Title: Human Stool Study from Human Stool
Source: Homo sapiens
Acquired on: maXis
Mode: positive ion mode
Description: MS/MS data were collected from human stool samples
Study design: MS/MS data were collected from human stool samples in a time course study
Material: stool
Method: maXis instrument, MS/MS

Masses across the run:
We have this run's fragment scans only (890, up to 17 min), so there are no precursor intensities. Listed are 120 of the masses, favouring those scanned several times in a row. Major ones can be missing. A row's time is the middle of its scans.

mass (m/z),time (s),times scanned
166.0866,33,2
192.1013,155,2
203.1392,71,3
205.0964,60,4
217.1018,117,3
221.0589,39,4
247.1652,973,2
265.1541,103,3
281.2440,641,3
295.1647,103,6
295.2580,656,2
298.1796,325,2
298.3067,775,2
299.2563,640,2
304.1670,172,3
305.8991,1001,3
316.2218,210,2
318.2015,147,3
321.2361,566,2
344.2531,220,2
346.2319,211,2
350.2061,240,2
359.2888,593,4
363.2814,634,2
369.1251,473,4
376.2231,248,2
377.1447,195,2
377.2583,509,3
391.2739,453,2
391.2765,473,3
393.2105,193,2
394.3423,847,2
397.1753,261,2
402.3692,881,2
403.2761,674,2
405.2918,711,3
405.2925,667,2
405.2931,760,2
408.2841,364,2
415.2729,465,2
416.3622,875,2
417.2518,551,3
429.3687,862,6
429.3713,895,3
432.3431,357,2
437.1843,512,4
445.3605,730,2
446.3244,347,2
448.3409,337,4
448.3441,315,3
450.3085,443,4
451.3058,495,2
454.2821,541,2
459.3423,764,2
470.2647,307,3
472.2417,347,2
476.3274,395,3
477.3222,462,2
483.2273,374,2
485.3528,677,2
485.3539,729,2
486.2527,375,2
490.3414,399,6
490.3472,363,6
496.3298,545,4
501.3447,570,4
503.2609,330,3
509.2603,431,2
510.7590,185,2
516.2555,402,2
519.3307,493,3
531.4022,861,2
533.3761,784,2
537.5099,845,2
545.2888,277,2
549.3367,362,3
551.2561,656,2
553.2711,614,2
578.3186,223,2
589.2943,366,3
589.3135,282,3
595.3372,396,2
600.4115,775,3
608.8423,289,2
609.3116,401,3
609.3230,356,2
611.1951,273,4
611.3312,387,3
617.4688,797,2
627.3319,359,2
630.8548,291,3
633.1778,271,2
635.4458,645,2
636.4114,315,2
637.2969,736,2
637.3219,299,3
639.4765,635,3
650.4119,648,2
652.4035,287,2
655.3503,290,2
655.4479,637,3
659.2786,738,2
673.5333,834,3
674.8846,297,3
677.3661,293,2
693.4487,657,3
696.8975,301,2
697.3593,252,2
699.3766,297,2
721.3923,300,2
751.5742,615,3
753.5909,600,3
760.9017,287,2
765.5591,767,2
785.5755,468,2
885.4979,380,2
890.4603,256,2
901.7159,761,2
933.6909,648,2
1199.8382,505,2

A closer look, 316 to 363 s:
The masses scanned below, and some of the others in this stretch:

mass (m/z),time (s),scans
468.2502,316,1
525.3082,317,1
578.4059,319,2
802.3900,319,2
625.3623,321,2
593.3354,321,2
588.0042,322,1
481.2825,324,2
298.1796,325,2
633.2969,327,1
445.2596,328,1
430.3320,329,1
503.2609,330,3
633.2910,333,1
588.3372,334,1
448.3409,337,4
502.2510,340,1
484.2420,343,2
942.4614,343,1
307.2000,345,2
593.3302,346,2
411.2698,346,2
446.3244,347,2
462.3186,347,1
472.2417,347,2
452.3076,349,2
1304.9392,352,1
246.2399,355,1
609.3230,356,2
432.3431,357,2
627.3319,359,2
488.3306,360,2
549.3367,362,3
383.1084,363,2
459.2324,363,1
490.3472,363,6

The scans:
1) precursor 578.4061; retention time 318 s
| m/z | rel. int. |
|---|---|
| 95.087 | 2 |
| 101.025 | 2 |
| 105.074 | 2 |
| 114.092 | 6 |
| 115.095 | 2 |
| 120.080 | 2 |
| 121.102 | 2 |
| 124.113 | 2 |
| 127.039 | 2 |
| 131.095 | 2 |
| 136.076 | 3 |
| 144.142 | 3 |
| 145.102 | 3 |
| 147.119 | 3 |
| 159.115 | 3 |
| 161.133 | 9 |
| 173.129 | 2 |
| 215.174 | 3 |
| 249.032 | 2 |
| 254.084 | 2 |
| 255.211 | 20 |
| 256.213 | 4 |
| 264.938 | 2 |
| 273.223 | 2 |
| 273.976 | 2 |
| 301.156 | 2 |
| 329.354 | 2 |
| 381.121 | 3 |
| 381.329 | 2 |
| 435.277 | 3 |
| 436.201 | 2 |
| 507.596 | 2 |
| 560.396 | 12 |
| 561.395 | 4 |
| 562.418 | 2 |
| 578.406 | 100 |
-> Likely formula C33H55NO7 ([M+H]+, ion C33H56NO7+). Likely class: Steroids and steroid derivatives.
Assigned peaks: m/z 95.087 C7H11+; m/z 114.092 C6H12NO+; m/z 120.080 C8H10N+; m/z 121.102 C9H13+; m/z 124.113 C8H14N+; m/z 127.039 C6H7O3+; m/z 136.076 C8H10NO+; m/z 145.102 C11H13+; m/z 147.119 C11H15+; m/z 159.115 C12H15+; m/z 161.133 C12H17+; m/z 254.084 C15H12NO3+; m/z 255.211 C19H27+; m/z 273.223 C19H29O+; m/z 301.156 C22H21O+; m/z 435.277 C25H39O6+; m/z 560.396 C33H54NO6+ (loss of H2O); m/z 578.406 precursor
Possible structures for C33H55NO7 [M+H]+ (probability): CC1CCC2(NC1)OC1CC3C4CCC5CC(OC6OC(CO)C(O)C(O)C6O)CCC5(C)C4CCC3(C)C1C2C, p=39%; Capsicastrine, CC1CCC(C(C)C2C(O)CC3C4CC=C5CC(OC6OC(CO)C(O)C(O)C6O)CCC5(C)C4CCC32C)NC1, p=14%; other, p=47%

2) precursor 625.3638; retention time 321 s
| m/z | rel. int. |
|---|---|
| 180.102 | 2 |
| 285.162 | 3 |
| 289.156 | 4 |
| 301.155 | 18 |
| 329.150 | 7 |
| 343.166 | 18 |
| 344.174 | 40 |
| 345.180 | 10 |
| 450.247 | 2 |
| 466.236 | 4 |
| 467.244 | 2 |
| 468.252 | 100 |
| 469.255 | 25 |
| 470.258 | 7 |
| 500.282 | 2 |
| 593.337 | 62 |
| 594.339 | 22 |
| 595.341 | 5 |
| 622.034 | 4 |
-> Likely formula C34H48N4O7 ([M+H]+, ion C34H49N4O7+). A better scan would help confirm this.
Assigned peaks: m/z 593.337 C33H45N4O6+ (loss of CH4O)

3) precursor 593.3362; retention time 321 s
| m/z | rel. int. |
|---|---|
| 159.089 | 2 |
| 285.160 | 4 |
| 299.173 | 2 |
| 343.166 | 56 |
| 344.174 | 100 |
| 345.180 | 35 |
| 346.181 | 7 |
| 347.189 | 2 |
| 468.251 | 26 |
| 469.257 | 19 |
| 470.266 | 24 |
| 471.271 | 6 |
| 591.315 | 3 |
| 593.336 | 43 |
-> Likely formula C33H44N4O6 ([M+H]+, ion C33H45N4O6+). Likely class: Tetrapyrroles and derivatives. A better scan would help confirm this.
Assigned peaks: m/z 285.160 C17H21N2O2+; m/z 344.174 C22H22N3O+; m/z 469.257 C28H37O6+; m/z 593.336 precursor
Possible structures for C33H44N4O6 [M+H]+ (probability): CCC1=C(C)C(=O)NC1CC1=NC(=Cc2[nH]c(CC3NC(=O)C(CC)C3C)c(C)c2CCC(=O)O)C(CCC(=O)O)=C1C (in silico), p=10%; CCC=C(C)C(Cc1[nH]c(C=C2N=C(CC3NC(=O)C(C)=C3CC)C(C)=C2CCC(=O)O)c(CCC(=O)O)c1C)NC=O, p=3%; other, p=87%

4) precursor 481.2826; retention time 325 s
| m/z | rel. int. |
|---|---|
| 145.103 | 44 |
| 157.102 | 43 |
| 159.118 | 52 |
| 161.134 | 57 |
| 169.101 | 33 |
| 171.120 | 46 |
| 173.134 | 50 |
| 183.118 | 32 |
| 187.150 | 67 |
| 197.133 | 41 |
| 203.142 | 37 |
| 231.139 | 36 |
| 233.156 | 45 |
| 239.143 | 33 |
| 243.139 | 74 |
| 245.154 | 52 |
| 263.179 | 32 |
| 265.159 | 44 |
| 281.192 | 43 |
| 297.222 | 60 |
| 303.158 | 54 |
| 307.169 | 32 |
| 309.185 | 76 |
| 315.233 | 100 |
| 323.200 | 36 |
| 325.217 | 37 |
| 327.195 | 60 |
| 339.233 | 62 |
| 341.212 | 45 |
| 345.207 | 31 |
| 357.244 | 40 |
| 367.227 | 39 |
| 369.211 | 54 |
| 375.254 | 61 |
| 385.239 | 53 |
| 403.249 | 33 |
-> Tentative composition C26H41O8+.
Assigned peaks: m/z 145.103 C11H13+; m/z 157.102 C12H13+; m/z 159.118 C12H15+; m/z 161.134 C12H17+; m/z 169.101 C13H13+; m/z 173.134 C13H17+; m/z 183.118 C14H15+; m/z 187.150 C14H19+; m/z 197.133 C15H17+; m/z 203.142 C14H19O+; m/z 231.139 C15H19O2+; m/z 233.156 C15H21O2+; m/z 239.143 C17H19O+; m/z 243.139 C16H19O2+; m/z 245.154 C16H21O2+; m/z 263.179 C20H23+; m/z 297.222 C21H29O+; m/z 303.158 C18H23O4+; m/z 315.233 C21H31O2+; m/z 339.233 C23H31O2+; m/z 345.207 C21H29O4+; m/z 357.244 C23H33O3+; m/z 367.227 C24H31O3+; m/z 375.254 C23H35O4+; m/z 385.239 C24H33O4+; m/z 403.249 C24H35O5+ (loss of C2H6O3)

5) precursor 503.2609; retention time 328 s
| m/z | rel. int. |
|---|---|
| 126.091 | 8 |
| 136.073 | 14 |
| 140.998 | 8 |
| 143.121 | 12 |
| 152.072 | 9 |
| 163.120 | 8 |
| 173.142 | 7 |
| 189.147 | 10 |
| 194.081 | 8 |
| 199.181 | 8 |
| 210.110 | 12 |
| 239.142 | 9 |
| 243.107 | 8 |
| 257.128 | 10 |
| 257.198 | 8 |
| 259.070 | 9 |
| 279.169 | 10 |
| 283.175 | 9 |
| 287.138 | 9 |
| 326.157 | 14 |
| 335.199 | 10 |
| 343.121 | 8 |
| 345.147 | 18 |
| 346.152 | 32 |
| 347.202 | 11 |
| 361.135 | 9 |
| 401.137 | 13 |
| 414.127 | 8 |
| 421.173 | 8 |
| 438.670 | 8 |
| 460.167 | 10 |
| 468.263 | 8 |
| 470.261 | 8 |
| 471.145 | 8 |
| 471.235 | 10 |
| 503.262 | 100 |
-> Tentative composition C26H40NaO8+. This ion alone may not settle the call.

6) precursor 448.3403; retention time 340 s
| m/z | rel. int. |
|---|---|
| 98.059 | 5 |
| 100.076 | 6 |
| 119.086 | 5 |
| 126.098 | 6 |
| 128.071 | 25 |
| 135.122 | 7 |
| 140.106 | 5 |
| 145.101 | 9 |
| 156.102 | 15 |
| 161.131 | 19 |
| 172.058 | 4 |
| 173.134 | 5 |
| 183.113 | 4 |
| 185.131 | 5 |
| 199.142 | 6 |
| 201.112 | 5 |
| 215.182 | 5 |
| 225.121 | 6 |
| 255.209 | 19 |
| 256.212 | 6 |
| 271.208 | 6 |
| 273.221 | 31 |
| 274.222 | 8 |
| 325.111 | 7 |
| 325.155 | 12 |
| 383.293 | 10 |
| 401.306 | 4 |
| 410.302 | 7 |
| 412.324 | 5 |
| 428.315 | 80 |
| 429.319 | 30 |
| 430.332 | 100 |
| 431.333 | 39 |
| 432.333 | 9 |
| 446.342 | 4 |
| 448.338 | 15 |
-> The ion is C27H46NO4+. Likely class: Steroids and steroid derivatives.
Assigned peaks: m/z 98.059 C5H8NO+; m/z 100.076 C5H10NO+; m/z 119.086 C9H11+; m/z 128.071 C6H10NO2+; m/z 140.106 C8H14NO+; m/z 145.101 C11H13+; m/z 156.102 C8H14NO2+; m/z 161.131 C12H17+; m/z 173.134 C13H17+; m/z 185.131 C14H17+; m/z 201.112 C10H17O4+; m/z 255.209 C19H27+; m/z 271.208 C19H27O+; m/z 273.221 C19H29O+; m/z 383.293 C26H39O2+; m/z 401.306 C26H41O3+ (loss of CH5NO); m/z 412.324 C27H42NO2+ (loss of 2 H2O); m/z 430.332 C27H44NO3+ (loss of H2O); m/z 448.338 precursor

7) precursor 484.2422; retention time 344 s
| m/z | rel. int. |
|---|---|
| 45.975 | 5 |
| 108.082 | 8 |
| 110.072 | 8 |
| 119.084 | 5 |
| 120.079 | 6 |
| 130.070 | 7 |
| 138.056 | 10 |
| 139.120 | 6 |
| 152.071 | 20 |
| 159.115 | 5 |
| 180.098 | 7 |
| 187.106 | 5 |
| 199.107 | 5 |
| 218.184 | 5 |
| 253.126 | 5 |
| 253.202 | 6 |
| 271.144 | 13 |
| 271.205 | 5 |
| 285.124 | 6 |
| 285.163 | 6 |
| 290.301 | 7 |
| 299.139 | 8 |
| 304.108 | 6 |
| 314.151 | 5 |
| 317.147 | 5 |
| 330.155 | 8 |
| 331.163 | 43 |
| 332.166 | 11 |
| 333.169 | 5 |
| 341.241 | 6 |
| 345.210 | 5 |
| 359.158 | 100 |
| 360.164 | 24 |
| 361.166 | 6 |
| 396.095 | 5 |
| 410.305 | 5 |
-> The ion is C26H34N3O6+. Likely class: Tetrapyrroles and derivatives. A better scan would help confirm this.
Assigned peaks: m/z 108.082 C7H10N+; m/z 110.072 C5H8N3+; m/z 119.084 C9H11+; m/z 120.079 C8H10N+; m/z 138.056 C7H8NO2+; m/z 152.071 C8H10NO2+; m/z 159.115 C12H15+; m/z 180.098 C5H14N3O4+; m/z 187.106 C8H15N2O3+; m/z 199.107 C9H15N2O3+; m/z 218.184 C10H24N3O2+; m/z 271.144 C16H19N2O2+; m/z 285.124 C16H17N2O3+; m/z 299.139 C17H19N2O3+; m/z 314.151 C17H20N3O3+; m/z 317.147 C17H21N2O4+; m/z 331.163 C18H23N2O4+; m/z 359.158 C19H23N2O5+

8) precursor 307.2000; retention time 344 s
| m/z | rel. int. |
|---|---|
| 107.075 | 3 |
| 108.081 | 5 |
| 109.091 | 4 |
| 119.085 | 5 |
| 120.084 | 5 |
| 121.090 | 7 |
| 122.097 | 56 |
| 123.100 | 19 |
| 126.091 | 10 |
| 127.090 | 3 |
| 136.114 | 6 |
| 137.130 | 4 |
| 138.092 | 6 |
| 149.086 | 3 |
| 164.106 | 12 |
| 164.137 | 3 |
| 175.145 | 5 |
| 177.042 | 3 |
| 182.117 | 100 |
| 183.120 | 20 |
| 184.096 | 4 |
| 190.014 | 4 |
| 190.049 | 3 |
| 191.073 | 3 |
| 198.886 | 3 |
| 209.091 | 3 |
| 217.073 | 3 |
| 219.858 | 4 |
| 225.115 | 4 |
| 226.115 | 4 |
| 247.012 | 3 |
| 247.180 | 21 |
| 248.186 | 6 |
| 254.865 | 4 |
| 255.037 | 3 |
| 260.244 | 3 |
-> Tentative composition C17H27N2O3+.
Assigned peaks: m/z 108.081 C7H10N+; m/z 119.085 C9H11+; m/z 122.097 C8H12N+; m/z 126.091 C7H12NO+; m/z 136.114 C9H14N+; m/z 138.092 C8H12NO+; m/z 164.106 C10H14NO+; m/z 175.145 C8H19N2O2+; m/z 182.117 C10H16NO2+; m/z 247.180 C15H23N2O+ (loss of C2H4O2)

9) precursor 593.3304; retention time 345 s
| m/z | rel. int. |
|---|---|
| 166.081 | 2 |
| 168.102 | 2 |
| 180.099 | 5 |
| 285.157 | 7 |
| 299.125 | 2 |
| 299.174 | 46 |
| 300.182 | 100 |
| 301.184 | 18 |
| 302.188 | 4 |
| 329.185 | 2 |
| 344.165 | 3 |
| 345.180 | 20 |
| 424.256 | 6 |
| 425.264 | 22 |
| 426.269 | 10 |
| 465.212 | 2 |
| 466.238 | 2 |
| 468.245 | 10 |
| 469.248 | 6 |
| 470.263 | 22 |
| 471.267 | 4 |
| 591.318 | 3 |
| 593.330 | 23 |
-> Likely formula C33H44N4O6 ([M+H]+, ion C33H45N4O6+). Likely class: Tetrapyrroles and derivatives.
Assigned peaks: m/z 180.099 C5H14N3O4+; m/z 300.182 C15H26NO5+; m/z 468.245 C26H34N3O5+; m/z 470.263 C26H36N3O5+; m/z 593.330 precursor
Possible structures for C33H44N4O6 [M+H]+ (probability): Urobilinogen, CCC1=C(C)C(Cc2[nH]c(Cc3[nH]c(CC4NC(=O)C(C)=C4CC)c(C)c3CCC(=O)O)c(CCC(=O)O)c2C)NC1=O, p=49%; CCC=C(C)C(Cc1[nH]c(C=C2N=C(CC3NC(=O)C(C)=C3CC)C(C)=C2CCC(=O)O)c(CCC(=O)O)c1C)NC=O, p=4%; other, p=47%

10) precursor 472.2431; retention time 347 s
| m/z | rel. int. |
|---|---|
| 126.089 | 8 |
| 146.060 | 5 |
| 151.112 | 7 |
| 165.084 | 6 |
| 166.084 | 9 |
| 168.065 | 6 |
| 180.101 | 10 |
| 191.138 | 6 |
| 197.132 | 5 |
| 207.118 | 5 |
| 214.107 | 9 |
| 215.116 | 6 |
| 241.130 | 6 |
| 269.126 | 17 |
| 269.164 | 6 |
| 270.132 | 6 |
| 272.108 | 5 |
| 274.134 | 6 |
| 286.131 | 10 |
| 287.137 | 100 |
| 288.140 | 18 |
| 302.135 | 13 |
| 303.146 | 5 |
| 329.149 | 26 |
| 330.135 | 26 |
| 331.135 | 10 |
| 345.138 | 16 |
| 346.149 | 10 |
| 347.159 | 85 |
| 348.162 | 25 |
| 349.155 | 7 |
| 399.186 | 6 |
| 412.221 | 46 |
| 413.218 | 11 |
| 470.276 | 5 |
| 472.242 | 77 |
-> Likely formula C25H33N3O6 ([M+H]+, ion C25H34N3O6+). Likely class: Tetrapyrroles and derivatives.
Assigned peaks: m/z 146.060 C9H8NO+; m/z 151.112 C10H15O+; m/z 168.065 C8H10NO3+; m/z 180.101 C10H14NO2+; m/z 191.138 C8H19N2O3+; m/z 197.132 C15H17+; m/z 207.118 C16H15+; m/z 214.107 C10H16NO4+; m/z 215.116 C13H15N2O+; m/z 269.164 C17H21N2O+; m/z 286.131 C13H20NO6+; m/z 329.149 C18H21N2O4+; m/z 330.135 C18H20NO5+; m/z 331.135 C22H19O3+; m/z 347.159 C18H23N2O5+; m/z 412.221 C23H30N3O4+ (loss of C2H4O2); m/z 472.242 precursor

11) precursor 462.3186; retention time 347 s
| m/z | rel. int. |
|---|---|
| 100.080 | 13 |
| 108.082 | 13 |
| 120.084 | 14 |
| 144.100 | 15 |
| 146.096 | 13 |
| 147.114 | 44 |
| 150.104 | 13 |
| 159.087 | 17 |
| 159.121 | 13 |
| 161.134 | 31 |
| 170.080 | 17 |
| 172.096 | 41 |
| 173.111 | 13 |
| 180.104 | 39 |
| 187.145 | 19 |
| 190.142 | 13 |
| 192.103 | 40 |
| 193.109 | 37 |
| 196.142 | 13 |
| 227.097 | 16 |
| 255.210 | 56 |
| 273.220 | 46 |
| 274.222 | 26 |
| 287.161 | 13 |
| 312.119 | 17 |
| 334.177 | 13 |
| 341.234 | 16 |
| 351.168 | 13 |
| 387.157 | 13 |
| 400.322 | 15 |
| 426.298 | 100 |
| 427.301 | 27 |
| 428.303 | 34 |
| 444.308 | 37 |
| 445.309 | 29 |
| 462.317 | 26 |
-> Tentative composition C27H44NO5+.
Assigned peaks: m/z 108.082 C7H10N+; m/z 144.100 C7H14NO2+; m/z 146.096 C10H12N+; m/z 161.134 C12H17+; m/z 170.080 C8H12NO3+; m/z 172.096 C8H14NO3+; m/z 180.104 C10H14NO2+; m/z 190.142 C9H20NO3+; m/z 192.103 C11H14NO2+; m/z 193.109 C8H17O5+; m/z 255.210 C19H27+; m/z 273.220 C19H29O+; m/z 287.161 C18H23O3+; m/z 341.234 C19H33O5+; m/z 400.322 C26H42NO2+ (loss of CH2O3); m/z 426.298 C27H40NO3+ (loss of 2 H2O); m/z 444.308 C27H42NO4+ (loss of H2O); m/z 462.317 precursor

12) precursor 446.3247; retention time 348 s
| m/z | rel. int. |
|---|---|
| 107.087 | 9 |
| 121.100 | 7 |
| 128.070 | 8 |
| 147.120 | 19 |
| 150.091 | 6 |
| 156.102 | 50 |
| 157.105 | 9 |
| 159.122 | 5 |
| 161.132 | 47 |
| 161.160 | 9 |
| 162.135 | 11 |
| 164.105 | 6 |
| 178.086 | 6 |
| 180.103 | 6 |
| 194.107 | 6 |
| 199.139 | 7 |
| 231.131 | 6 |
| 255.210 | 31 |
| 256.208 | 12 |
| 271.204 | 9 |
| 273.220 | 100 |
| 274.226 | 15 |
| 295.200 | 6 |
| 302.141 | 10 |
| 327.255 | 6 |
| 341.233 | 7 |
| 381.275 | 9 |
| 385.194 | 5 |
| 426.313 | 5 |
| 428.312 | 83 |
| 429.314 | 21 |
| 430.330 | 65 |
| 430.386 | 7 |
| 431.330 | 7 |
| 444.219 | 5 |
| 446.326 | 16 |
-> The ion is C27H44NO4+. Likely class: Steroids and steroid derivatives.
Assigned peaks: m/z 107.087 C8H11+; m/z 121.100 C9H13+; m/z 128.070 C6H10NO2+; m/z 150.091 C9H12NO+; m/z 156.102 C8H14NO2+; m/z 161.132 C12H17+; m/z 178.086 C10H12NO2+; m/z 180.103 C10H14NO2+; m/z 255.210 C19H27+; m/z 256.208 C18H26N+; m/z 271.204 C19H27O+; m/z 273.220 C19H29O+; m/z 327.255 C19H35O4+; m/z 381.275 C26H37O2+; m/z 428.312 C27H42NO3+ (loss of H2O); m/z 446.326 precursor

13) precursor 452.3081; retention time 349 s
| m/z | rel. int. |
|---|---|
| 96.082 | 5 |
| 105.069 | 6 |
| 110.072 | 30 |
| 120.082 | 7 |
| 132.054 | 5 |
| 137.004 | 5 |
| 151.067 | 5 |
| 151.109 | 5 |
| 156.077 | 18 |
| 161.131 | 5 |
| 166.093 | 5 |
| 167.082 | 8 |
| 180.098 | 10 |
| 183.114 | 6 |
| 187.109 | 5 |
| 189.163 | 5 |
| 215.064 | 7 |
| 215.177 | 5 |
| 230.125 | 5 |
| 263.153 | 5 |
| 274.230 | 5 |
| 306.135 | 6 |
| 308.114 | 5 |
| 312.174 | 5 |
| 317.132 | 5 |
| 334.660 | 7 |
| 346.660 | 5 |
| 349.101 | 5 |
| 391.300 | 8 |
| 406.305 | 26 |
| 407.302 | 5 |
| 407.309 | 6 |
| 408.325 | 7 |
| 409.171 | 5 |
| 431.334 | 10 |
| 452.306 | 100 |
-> Likely formula C24H41N3O5 ([M+H]+, ion C24H42N3O5+). Likely class: Carboxylic acids and derivatives. A better scan would help confirm this.
Assigned peaks: m/z 96.082 C6H10N+; m/z 105.069 C8H9+; m/z 110.072 C5H8N3+; m/z 120.082 C8H10N+; m/z 132.054 C7H6N3+; m/z 151.109 C5H15N2O3+; m/z 156.077 C6H10N3O2+; m/z 161.131 C12H17+; m/z 167.082 C8H11N2O2+; m/z 180.098 C5H14N3O4+; m/z 183.114 C9H15N2O2+; m/z 187.109 C8H15N2O3+; m/z 189.163 C14H21+; m/z 215.064 C8H11N2O5+; m/z 274.230 C17H28N3+; m/z 391.300 C23H39N2O3+ (loss of CH3NO2); m/z 406.305 C23H40N3O3+ (loss of CH2O2); m/z 408.325 C23H42N3O3+ (loss of CO2)
Possible structures for C24H41N3O5 [M+H]+ (probability): O=C(O)CCCCCCCCCCCCCCCCC(=O)NC(Cc1cnc[nH]1)C(=O)O (in silico), p=10%; O=C(CCCCCCCC1OC1CCCCCCCCO)NC(Cc1cnc[nH]1)C(=O)O (in silico), p=3%; other, p=87%

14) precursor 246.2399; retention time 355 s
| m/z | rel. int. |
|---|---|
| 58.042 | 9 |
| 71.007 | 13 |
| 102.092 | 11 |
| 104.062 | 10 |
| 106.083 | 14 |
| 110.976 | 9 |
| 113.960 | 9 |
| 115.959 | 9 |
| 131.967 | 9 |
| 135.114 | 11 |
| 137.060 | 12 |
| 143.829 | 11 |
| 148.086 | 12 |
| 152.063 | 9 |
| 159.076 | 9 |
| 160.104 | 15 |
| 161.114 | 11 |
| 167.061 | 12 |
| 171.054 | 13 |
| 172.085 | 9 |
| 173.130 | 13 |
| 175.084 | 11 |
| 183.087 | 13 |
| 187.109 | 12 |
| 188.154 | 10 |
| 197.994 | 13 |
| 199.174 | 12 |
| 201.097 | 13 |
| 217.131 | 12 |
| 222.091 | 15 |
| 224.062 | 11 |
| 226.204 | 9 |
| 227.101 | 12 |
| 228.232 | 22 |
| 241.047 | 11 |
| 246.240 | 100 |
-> Tentative composition C14H32NO2+. A better scan would help confirm this. Some main peaks are unassigned, so the spectrum may be mixed.

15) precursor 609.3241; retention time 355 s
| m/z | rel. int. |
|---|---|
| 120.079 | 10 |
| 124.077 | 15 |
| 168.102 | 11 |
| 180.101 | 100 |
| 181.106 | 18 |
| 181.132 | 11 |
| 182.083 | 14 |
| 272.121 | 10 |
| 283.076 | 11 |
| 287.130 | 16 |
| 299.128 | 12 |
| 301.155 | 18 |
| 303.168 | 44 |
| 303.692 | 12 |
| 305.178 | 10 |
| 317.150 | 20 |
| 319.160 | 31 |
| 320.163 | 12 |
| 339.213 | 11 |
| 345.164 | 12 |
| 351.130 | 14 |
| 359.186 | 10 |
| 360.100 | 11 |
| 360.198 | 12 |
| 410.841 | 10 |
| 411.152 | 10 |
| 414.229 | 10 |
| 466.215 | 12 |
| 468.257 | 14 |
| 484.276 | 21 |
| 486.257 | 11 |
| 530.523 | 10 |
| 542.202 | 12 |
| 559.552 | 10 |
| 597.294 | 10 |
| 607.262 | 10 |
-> Likely formula C33H44N4O7 ([M+H]+, ion C33H45N4O7+). Likely class: Tetrapyrroles and derivatives. A better scan would help confirm this.
Assigned peaks: m/z 120.079 C8H10N+; m/z 124.077 C7H10NO+; m/z 168.102 C9H14NO2+; m/z 180.101 C10H14NO2+; m/z 181.132 C10H17N2O+; m/z 182.083 C9H12NO3+; m/z 272.121 C18H14N3+; m/z 283.076 C20H11O2+; m/z 301.155 C17H21N2O3+; m/z 317.150 C17H21N2O4+; m/z 319.160 C12H23N4O6+; m/z 345.164 C15H25N2O7+; m/z 411.152 C22H23N2O6+; m/z 484.276 C27H38N3O5+; m/z 486.257 C26H36N3O6+
Possible structures for C33H44N4O7 [M+H]+ (probability): CCC1=C(C)C(Cc2[nH]c(Cc3[nH]c(CC4NC(=O)C(C)=C4CCO)c(C)c3CCC(=O)O)c(CCC(=O)O)c2C)NC1=O, p=22%; CC=C1C(=O)NC(Cc2[nH]c(Cc3[nH]c(=CC4NC(=O)C(C)C4CC)c(=CO)c3CCC(=O)O)c(CCC(=O)O)c2C)C1C, p=3%; CCC1C(=O)NC(Cc2[nH]c(Cc3[nH]c(C=C4NC(=O)C(C)C4CC)c(C)c3CCC(=O)O)c(CCC(=O)O)c2C)C1=CO, p=3%; other, p=72%

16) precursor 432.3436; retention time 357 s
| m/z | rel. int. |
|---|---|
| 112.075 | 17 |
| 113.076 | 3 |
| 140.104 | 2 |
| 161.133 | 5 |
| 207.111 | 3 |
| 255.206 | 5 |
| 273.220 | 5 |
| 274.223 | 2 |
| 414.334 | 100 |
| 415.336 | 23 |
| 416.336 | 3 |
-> The ion is C27H46NO3+. A better scan would help confirm this.
Assigned peaks: m/z 112.075 C6H10NO+; m/z 161.133 C12H17+; m/z 273.220 C19H29O+; m/z 414.334 C27H44NO2+ (loss of H2O)

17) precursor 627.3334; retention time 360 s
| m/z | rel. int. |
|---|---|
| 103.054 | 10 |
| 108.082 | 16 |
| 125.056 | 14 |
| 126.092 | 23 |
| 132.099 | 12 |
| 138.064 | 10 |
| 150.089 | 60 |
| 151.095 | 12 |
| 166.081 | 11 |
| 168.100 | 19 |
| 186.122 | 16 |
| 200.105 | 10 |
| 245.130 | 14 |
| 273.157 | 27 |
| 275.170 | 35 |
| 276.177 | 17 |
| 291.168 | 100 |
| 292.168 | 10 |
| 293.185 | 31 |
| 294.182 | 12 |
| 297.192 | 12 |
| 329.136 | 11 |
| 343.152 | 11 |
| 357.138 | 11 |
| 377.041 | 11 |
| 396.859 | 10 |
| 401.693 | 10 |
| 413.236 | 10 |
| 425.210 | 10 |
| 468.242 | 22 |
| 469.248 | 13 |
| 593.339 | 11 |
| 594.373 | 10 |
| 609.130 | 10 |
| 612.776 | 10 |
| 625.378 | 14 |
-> Likely formula C33H46N4O8 ([M+H]+, ion C33H47N4O8+). A better scan would help confirm this.
Assigned peaks: m/z 103.054 C8H7+; m/z 108.082 C7H10N+; m/z 125.056 C2H9N2O4+; m/z 126.092 C7H12NO+; m/z 166.081 C4H12N3O4+; m/z 186.122 C8H16N3O2+; m/z 275.170 C11H23N4O4+; m/z 276.177 C20H22N+; m/z 357.138 C14H21N4O7+; m/z 425.210 C24H29N2O5+; m/z 468.242 C27H34NO6+

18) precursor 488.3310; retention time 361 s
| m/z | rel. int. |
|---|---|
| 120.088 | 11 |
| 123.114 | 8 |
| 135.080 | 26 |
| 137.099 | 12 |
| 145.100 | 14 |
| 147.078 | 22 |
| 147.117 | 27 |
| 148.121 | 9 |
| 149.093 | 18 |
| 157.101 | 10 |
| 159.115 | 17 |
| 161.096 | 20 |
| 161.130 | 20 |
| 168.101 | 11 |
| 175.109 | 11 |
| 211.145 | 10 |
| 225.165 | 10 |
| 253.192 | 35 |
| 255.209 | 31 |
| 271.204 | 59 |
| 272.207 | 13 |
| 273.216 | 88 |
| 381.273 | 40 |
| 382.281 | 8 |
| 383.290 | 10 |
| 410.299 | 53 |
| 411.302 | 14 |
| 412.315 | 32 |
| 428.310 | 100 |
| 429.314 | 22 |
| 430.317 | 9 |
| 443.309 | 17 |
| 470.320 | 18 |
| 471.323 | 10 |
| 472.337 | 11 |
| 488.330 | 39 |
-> Tentative composition C29H46NO5+. A better scan would help confirm this. Some main peaks are unassigned, so the spectrum may be mixed.

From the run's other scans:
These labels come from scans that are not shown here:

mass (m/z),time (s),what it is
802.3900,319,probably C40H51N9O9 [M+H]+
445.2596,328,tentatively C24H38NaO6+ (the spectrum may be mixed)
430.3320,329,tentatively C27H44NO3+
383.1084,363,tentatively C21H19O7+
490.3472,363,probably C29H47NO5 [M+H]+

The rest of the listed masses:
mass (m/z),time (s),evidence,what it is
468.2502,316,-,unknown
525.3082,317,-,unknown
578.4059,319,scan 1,probably C33H55NO7 [M+H]+
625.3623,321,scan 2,probably C34H48N4O7 [M+H]+
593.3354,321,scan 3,probably C33H44N4O6 [M+H]+
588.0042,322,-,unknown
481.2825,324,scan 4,tentatively C26H41O8+
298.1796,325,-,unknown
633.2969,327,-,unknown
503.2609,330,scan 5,tentatively C26H40NaO8+
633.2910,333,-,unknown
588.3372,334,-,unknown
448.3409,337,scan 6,C27H46NO4+
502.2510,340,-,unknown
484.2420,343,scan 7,probably C26H34N3O6+
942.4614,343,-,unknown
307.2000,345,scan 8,tentatively C17H27N2O3+
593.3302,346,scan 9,probably C33H44N4O6 [M+H]+
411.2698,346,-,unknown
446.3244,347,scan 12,C27H44NO4+
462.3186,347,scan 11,tentatively C27H44NO5+
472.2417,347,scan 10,probably C25H33N3O6 [M+H]+
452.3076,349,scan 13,probably C24H41N3O5 [M+H]+
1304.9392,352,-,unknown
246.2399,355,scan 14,tentatively C14H32NO2+ (the spectrum may be mixed)
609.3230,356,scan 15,probably C33H44N4O7 [M+H]+
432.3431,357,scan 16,probably C27H46NO3+
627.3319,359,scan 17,probably C33H46N4O8 [M+H]+
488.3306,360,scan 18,tentatively C29H46NO5+ (the spectrum may be mixed)
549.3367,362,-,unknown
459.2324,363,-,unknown